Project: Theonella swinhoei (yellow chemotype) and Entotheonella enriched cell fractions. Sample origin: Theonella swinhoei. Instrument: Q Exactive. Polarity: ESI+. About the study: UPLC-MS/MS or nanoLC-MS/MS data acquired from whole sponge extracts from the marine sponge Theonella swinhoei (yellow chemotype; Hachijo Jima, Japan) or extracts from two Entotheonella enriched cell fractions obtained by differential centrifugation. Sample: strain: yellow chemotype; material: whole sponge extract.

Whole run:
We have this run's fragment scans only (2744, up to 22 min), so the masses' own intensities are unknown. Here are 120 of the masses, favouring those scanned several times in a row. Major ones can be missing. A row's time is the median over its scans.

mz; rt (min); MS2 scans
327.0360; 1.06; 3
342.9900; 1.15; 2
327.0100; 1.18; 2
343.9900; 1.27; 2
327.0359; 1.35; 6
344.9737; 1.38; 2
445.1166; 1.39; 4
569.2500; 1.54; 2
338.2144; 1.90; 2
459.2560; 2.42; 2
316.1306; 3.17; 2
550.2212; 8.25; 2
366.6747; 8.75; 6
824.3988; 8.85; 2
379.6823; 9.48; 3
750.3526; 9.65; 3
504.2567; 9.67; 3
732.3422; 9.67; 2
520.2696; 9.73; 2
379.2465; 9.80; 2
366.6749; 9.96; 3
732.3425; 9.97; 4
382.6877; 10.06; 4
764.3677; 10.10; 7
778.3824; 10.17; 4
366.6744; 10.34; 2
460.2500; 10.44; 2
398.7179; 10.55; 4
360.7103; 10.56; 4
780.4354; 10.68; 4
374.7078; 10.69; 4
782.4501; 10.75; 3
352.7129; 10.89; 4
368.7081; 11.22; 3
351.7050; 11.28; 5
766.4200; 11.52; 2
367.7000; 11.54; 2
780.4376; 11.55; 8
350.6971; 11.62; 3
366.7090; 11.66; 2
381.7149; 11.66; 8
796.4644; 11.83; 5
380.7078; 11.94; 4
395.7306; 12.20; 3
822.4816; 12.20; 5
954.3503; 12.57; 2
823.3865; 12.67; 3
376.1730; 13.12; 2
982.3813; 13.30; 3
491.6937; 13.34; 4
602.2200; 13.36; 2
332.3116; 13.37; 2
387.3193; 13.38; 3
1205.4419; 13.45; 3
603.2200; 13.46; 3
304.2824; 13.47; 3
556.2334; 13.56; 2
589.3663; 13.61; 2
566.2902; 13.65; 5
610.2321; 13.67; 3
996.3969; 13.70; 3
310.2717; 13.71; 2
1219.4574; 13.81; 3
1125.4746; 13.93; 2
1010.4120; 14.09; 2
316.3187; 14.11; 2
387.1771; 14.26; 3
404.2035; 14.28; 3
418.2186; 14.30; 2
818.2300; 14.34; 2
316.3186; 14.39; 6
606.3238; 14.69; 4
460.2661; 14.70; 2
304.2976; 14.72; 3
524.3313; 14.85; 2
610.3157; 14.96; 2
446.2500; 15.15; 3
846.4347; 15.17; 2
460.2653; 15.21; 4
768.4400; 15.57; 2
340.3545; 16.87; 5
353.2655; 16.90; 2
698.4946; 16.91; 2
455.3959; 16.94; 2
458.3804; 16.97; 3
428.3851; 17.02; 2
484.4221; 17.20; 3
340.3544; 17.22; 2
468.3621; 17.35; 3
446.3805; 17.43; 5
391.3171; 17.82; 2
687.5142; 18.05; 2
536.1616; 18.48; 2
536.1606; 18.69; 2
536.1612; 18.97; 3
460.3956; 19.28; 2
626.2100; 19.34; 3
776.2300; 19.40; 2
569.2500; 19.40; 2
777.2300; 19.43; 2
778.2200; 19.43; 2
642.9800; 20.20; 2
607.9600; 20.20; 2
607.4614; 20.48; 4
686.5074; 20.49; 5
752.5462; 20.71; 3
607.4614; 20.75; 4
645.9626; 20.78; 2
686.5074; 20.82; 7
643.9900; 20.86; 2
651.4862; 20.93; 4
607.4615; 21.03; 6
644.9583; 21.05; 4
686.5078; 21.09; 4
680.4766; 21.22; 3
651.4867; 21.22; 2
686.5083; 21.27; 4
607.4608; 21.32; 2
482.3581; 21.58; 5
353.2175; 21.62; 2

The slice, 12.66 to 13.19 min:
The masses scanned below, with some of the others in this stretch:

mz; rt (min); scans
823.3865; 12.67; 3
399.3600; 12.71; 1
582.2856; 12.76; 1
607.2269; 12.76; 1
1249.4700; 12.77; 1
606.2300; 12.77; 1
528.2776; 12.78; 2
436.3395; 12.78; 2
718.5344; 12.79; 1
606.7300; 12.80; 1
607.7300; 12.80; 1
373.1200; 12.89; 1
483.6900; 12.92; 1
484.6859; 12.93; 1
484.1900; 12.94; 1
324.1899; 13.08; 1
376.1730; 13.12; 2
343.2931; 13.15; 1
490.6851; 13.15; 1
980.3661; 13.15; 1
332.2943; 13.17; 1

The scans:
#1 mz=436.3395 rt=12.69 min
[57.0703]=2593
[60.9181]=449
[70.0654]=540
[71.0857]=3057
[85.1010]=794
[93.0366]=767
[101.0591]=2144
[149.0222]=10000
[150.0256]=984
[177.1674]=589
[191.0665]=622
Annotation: Likely Diisononyl phthalate, CC(C)CCCCCCOC(=O)c1ccccc1C(=O)OCCCCCCC(C)C or a close isomer (C26H42O4, [M+NH4]+). (p = 0.84). Likely class: Benzene and substituted derivatives.
Annotated peaks: 57.0703 = C4H9+; 71.0857 = C5H11+; 85.1010 = C6H13+; 101.0591 = C5H9O2+; 149.0222 = C8H5O3+
Ranked candidates for C26H42O4 [M+NH4]+: Diisononyl phthalate, CC(C)CCCCCCOC(=O)c1ccccc1C(=O)OCCCCCCC(C)C, p=39%; Bis(3,5,5-trimethylhexyl) phthalate, CC(CCOC(=O)c1ccccc1C(=O)OCCC(C)CC(C)(C)C)CC(C)(C)C, p=6%; Dinonyl phthalate, CCCCCCCCCOC(=O)c1ccccc1C(=O)OCCCCCCCCC, p=4%; something else, p=51%

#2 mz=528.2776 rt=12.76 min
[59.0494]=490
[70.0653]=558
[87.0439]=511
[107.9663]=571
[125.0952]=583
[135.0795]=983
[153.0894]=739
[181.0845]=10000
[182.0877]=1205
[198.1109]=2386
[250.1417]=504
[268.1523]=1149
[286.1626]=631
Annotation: The ion is C26H42NO10+. (p = 0.97).
Annotated peaks: 59.0494 = C3H7O+; 70.0653 = C4H8N+; 87.0439 = C4H7O2+; 125.0952 = C8H13O+; 135.0795 = C9H11O+; 153.0894 = C9H13O2+; 181.0845 = C10H13O3+; 198.1109 = C10H16NO3+; 250.1417 = C14H20NO3+; 268.1523 = C14H22NO4+; 286.1626 = C14H24NO5+

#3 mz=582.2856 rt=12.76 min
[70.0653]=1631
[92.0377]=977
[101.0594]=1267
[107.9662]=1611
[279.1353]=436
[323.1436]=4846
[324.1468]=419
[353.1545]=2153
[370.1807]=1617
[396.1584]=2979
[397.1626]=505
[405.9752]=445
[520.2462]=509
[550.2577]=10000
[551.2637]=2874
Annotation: Ion C27H45NNaO11+, likely [M+Na]+ of C27H45NO11; structure open. (p = 0.96). Likely class: Pyranodioxins.
Annotated peaks: 70.0653 = C4H8N+; 101.0594 = C5H9O2+; 353.1545 = C16H26NaO7+; 370.1807 = C16H29NNaO7+; 550.2577 = C26H41NNaO10+ (CH4O lost)

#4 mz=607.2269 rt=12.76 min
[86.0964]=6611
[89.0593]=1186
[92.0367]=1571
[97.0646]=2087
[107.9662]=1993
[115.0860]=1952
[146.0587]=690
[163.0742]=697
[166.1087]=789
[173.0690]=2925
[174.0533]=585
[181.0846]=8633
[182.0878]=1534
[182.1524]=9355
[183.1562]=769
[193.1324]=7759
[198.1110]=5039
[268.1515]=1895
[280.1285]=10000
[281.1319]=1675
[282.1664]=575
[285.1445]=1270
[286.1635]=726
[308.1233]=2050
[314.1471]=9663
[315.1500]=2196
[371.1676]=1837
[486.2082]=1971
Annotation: By mass alone: 115.0860 C5H11N2O+, 97.0646 C6H9O+, 89.0593 C4H9O2+, 86.0964 C5H12N+. Often a marker: 86.0964 (leucine or isoleucine immonium); isomers are possible.

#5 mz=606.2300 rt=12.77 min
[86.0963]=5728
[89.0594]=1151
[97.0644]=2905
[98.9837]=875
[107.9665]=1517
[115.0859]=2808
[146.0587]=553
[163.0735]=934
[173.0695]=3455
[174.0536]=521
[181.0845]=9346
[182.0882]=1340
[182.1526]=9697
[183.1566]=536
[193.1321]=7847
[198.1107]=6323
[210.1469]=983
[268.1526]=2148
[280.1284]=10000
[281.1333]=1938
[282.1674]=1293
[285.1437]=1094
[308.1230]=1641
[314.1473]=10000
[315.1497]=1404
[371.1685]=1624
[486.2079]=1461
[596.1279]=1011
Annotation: By mass alone: 115.0859 C5H11N2O+, 97.0644 C6H9O+, 89.0594 C4H9O2+, 86.0963 C5H12N+. Often a marker: 86.0963 (leucine or isoleucine immonium); isomers are possible.

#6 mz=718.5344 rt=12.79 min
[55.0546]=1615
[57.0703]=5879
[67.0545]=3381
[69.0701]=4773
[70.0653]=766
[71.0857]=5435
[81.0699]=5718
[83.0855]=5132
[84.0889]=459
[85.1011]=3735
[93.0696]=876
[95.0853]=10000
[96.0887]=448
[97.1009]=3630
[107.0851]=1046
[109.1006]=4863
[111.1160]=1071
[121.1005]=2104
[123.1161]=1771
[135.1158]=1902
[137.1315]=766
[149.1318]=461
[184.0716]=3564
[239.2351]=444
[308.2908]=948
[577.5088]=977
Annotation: The ion is C39H77NO8P+. (p = 0.99). Likely class: Glycerophospholipids.
Annotated peaks: 55.0546 = C4H7+; 57.0703 = C4H9+; 67.0545 = C5H7+; 69.0701 = C5H9+; 70.0653 = C4H8N+; 71.0857 = C5H11+; 81.0699 = C6H9+; 83.0855 = C6H11+; 85.1011 = C6H13+; 93.0696 = C7H9+; 95.0853 = C7H11+; 97.1009 = C7H13+; 107.0851 = C8H11+; 109.1006 = C8H13+; 111.1160 = C8H15+; 121.1005 = C9H13+; 123.1161 = C9H15+; 135.1158 = C10H15+; 137.1315 = C10H17+; 149.1318 = C11H17+; 184.0716 = C5H15NO4P+; 239.2351 = C16H31O+

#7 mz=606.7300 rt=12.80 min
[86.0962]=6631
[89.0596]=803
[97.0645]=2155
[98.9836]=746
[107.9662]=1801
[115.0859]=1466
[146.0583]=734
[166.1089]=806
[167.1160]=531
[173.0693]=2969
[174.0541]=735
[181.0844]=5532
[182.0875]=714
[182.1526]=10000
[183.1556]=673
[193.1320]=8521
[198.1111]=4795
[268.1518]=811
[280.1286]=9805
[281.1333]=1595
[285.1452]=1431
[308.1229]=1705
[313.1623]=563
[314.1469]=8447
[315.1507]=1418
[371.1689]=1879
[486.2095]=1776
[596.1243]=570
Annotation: By mass alone: 115.0859 C5H11N2O+, 97.0645 C6H9O+, 89.0596 C4H9O2+, 86.0962 C5H12N+. Often a marker: 86.0962 (leucine or isoleucine immonium); isomers are possible.

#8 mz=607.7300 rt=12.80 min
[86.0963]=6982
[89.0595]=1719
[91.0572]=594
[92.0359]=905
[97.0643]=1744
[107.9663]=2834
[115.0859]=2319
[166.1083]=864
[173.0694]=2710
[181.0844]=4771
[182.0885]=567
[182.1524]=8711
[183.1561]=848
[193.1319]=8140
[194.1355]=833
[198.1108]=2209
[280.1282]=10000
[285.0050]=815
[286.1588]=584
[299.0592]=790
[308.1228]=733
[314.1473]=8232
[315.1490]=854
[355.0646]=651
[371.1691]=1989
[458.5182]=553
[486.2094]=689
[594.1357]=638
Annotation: By mass alone: 115.0859 C5H11N2O+, 97.0643 C6H9O+, 89.0595 C4H9O2+, 86.0963 C5H12N+. Often a marker: 89.0595 (polyethylene glycol unit), 86.0963 (leucine or isoleucine immonium); isomers are possible.

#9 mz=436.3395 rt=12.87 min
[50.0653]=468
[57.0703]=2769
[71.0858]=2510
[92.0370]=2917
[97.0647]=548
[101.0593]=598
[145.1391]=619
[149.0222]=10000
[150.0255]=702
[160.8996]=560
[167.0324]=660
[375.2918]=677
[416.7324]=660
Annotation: Likely Diisononyl phthalate, CC(C)CCCCCCOC(=O)c1ccccc1C(=O)OCCCCCCC(C)C or a close isomer (C26H42O4, [M+NH4]+). (p = 0.83). Likely class: Benzene and substituted derivatives.
Annotated peaks: 57.0703 = C4H9+; 71.0858 = C5H11+; 97.0647 = C6H9O+; 101.0593 = C5H9O2+; 149.0222 = C8H5O3+; 167.0324 = C8H7O4+
Ranked candidates for C26H42O4 [M+NH4]+: Diisononyl phthalate, CC(C)CCCCCCOC(=O)c1ccccc1C(=O)OCCCCCCC(C)C, p=39%; Bis(3,5,5-trimethylhexyl) phthalate, CC(CCOC(=O)c1ccccc1C(=O)OCCC(C)CC(C)(C)C)CC(C)(C)C, p=6%; Dinonyl phthalate, CCCCCCCCCOC(=O)c1ccccc1C(=O)OCCCCCCCCC, p=4%; something else, p=51%

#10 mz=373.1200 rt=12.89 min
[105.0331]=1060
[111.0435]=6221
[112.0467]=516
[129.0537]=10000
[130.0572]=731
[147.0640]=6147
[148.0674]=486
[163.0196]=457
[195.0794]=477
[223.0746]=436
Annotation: By mass alone: 129.0537 C6H9O3+, 111.0435 C6H7O2+.

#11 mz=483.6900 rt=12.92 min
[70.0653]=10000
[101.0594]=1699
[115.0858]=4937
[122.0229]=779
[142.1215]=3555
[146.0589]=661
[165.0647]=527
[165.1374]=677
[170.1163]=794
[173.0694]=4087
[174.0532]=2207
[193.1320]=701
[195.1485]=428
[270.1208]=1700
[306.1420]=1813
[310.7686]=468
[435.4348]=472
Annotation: By mass alone: 165.1374 C10H17N2+, 115.0858 C5H11N2O+, 101.0594 C5H9O2+, 70.0653 C4H8N+. Often a marker: 70.0653 (proline immonium); isomers are possible.

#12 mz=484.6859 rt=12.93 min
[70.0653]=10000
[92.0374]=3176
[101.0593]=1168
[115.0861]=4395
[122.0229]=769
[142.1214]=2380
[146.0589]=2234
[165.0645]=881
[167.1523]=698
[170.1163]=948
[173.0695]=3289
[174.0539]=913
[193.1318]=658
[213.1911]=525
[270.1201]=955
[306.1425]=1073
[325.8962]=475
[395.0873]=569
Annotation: By mass alone: 115.0861 C5H11N2O+, 101.0593 C5H9O2+, 70.0653 C4H8N+. Often a marker: 70.0653 (proline immonium); isomers are possible.

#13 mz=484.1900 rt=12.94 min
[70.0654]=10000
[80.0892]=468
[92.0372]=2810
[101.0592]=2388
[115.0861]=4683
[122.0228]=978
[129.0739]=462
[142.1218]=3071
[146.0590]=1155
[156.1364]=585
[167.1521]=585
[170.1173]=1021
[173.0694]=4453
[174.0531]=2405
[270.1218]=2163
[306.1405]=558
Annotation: By mass alone: 170.1173 C9H16NO2+, 142.1218 C8H16NO+, 115.0861 C5H11N2O+, 101.0592 C5H9O2+, 70.0654 C4H8N+. Often a marker: 70.0654 (proline immonium); isomers are possible.

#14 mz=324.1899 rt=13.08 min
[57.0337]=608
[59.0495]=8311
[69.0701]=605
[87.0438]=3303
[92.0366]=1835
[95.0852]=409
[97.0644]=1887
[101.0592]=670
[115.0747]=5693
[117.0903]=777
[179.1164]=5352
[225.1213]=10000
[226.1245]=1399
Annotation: By mass alone: 117.0903 C6H13O2+, 115.0747 C6H11O2+, 101.0592 C5H9O2+, 97.0644 C6H9O+, 87.0438 C4H7O2+, 69.0701 C5H9+, 59.0495 C3H7O+, 57.0337 C3H5O+.

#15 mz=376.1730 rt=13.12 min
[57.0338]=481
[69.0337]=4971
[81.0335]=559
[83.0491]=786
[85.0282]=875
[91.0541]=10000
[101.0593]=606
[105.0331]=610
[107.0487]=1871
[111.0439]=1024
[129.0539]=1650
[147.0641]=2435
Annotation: Ion C20H26NO6+, likely [M+NH4]+ of C20H22O6; structure open. (p = 0.99).
Annotated peaks: 57.0338 = C3H5O+; 69.0337 = C4H5O+; 81.0335 = C5H5O+; 83.0491 = C5H7O+; 85.0282 = C4H5O2+; 91.0541 = C7H7+; 101.0593 = C5H9O2+; 105.0331 = C7H5O+; 107.0487 = C7H7O+; 111.0439 = C6H7O2+; 129.0539 = C6H9O3+; 147.0641 = C6H11O4+
Ranked candidates for C20H22O6 [M+NH4]+: OCC(O)C1OC(c2ccccc2)OC2COC(c3ccccc3)OC21, p=15%; OCC1OC(c2ccccc2)OC2C(CO)OC(c3ccccc3)OC12, p=9%; OCC1OC(c2ccccc2)OCC(O)C2OC(c3ccccc3)OC12, p=6%; OC1COC(c2ccccc2)OCC2OC(c3ccccc3)OC2C1O, p=5%; OC1COC(c2ccccc2)OC(C2COC(c3ccccc3)O2)C1O, p=5%; something else, p=60%

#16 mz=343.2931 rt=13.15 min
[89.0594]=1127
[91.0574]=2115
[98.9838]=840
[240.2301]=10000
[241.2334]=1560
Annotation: The ion is C19H39N2O3+. (p = 1.00). Likely class: Carboxylic acids and derivatives.
Annotated peaks: 240.2301 = C15H30NO+ (C4H9NO2 lost)

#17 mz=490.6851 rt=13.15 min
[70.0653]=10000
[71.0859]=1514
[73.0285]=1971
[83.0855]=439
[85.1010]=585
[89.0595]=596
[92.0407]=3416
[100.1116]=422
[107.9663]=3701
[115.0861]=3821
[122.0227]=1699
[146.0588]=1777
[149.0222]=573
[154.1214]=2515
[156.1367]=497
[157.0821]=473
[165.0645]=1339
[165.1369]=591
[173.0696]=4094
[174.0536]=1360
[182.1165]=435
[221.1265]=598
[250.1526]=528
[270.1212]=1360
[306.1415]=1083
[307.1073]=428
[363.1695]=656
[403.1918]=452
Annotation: By mass alone: 115.0861 C5H11N2O+, 89.0595 C4H9O2+, 85.1010 C6H13+, 73.0285 C3H5O2+, 70.0653 C4H8N+. Often a marker: 70.0653 (proline immonium); isomers are possible.

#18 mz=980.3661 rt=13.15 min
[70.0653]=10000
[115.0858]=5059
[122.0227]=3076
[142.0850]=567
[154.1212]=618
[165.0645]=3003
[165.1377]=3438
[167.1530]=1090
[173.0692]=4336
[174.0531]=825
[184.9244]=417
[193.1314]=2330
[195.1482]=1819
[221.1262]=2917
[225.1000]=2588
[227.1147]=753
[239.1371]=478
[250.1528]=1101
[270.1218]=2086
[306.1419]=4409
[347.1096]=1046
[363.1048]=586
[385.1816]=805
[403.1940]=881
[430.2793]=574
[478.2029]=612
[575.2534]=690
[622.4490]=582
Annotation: By mass alone: 167.1530 C10H19N2+, 165.1377 C10H17N2+, 115.0858 C5H11N2O+, 70.0653 C4H8N+. Often a marker: 70.0653 (proline immonium); isomers are possible.

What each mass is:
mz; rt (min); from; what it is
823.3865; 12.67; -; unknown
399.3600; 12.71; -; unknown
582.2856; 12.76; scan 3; probably C27H45NO11 [M+Na]+
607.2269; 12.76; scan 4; unknown
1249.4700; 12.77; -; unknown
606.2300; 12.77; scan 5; unknown
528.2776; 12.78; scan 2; C26H42NO10+
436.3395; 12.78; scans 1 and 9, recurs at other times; likely Diisononyl phthalate or an isomer, C26H42O4 [M+NH4]+, usually a lab contaminant (perhaps background, or a peak's tail)
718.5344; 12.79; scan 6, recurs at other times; C39H77NO8P+ (perhaps background, or a peak's tail)
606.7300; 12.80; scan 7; unknown
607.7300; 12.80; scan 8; unknown
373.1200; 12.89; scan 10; unknown
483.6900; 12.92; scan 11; unknown
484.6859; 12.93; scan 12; unknown
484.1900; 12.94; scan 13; unknown
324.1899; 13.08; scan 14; unknown
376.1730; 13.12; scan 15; probably C20H22O6 [M+NH4]+
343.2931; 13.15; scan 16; C19H39N2O3+
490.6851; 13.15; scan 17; unknown
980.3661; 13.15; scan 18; unknown
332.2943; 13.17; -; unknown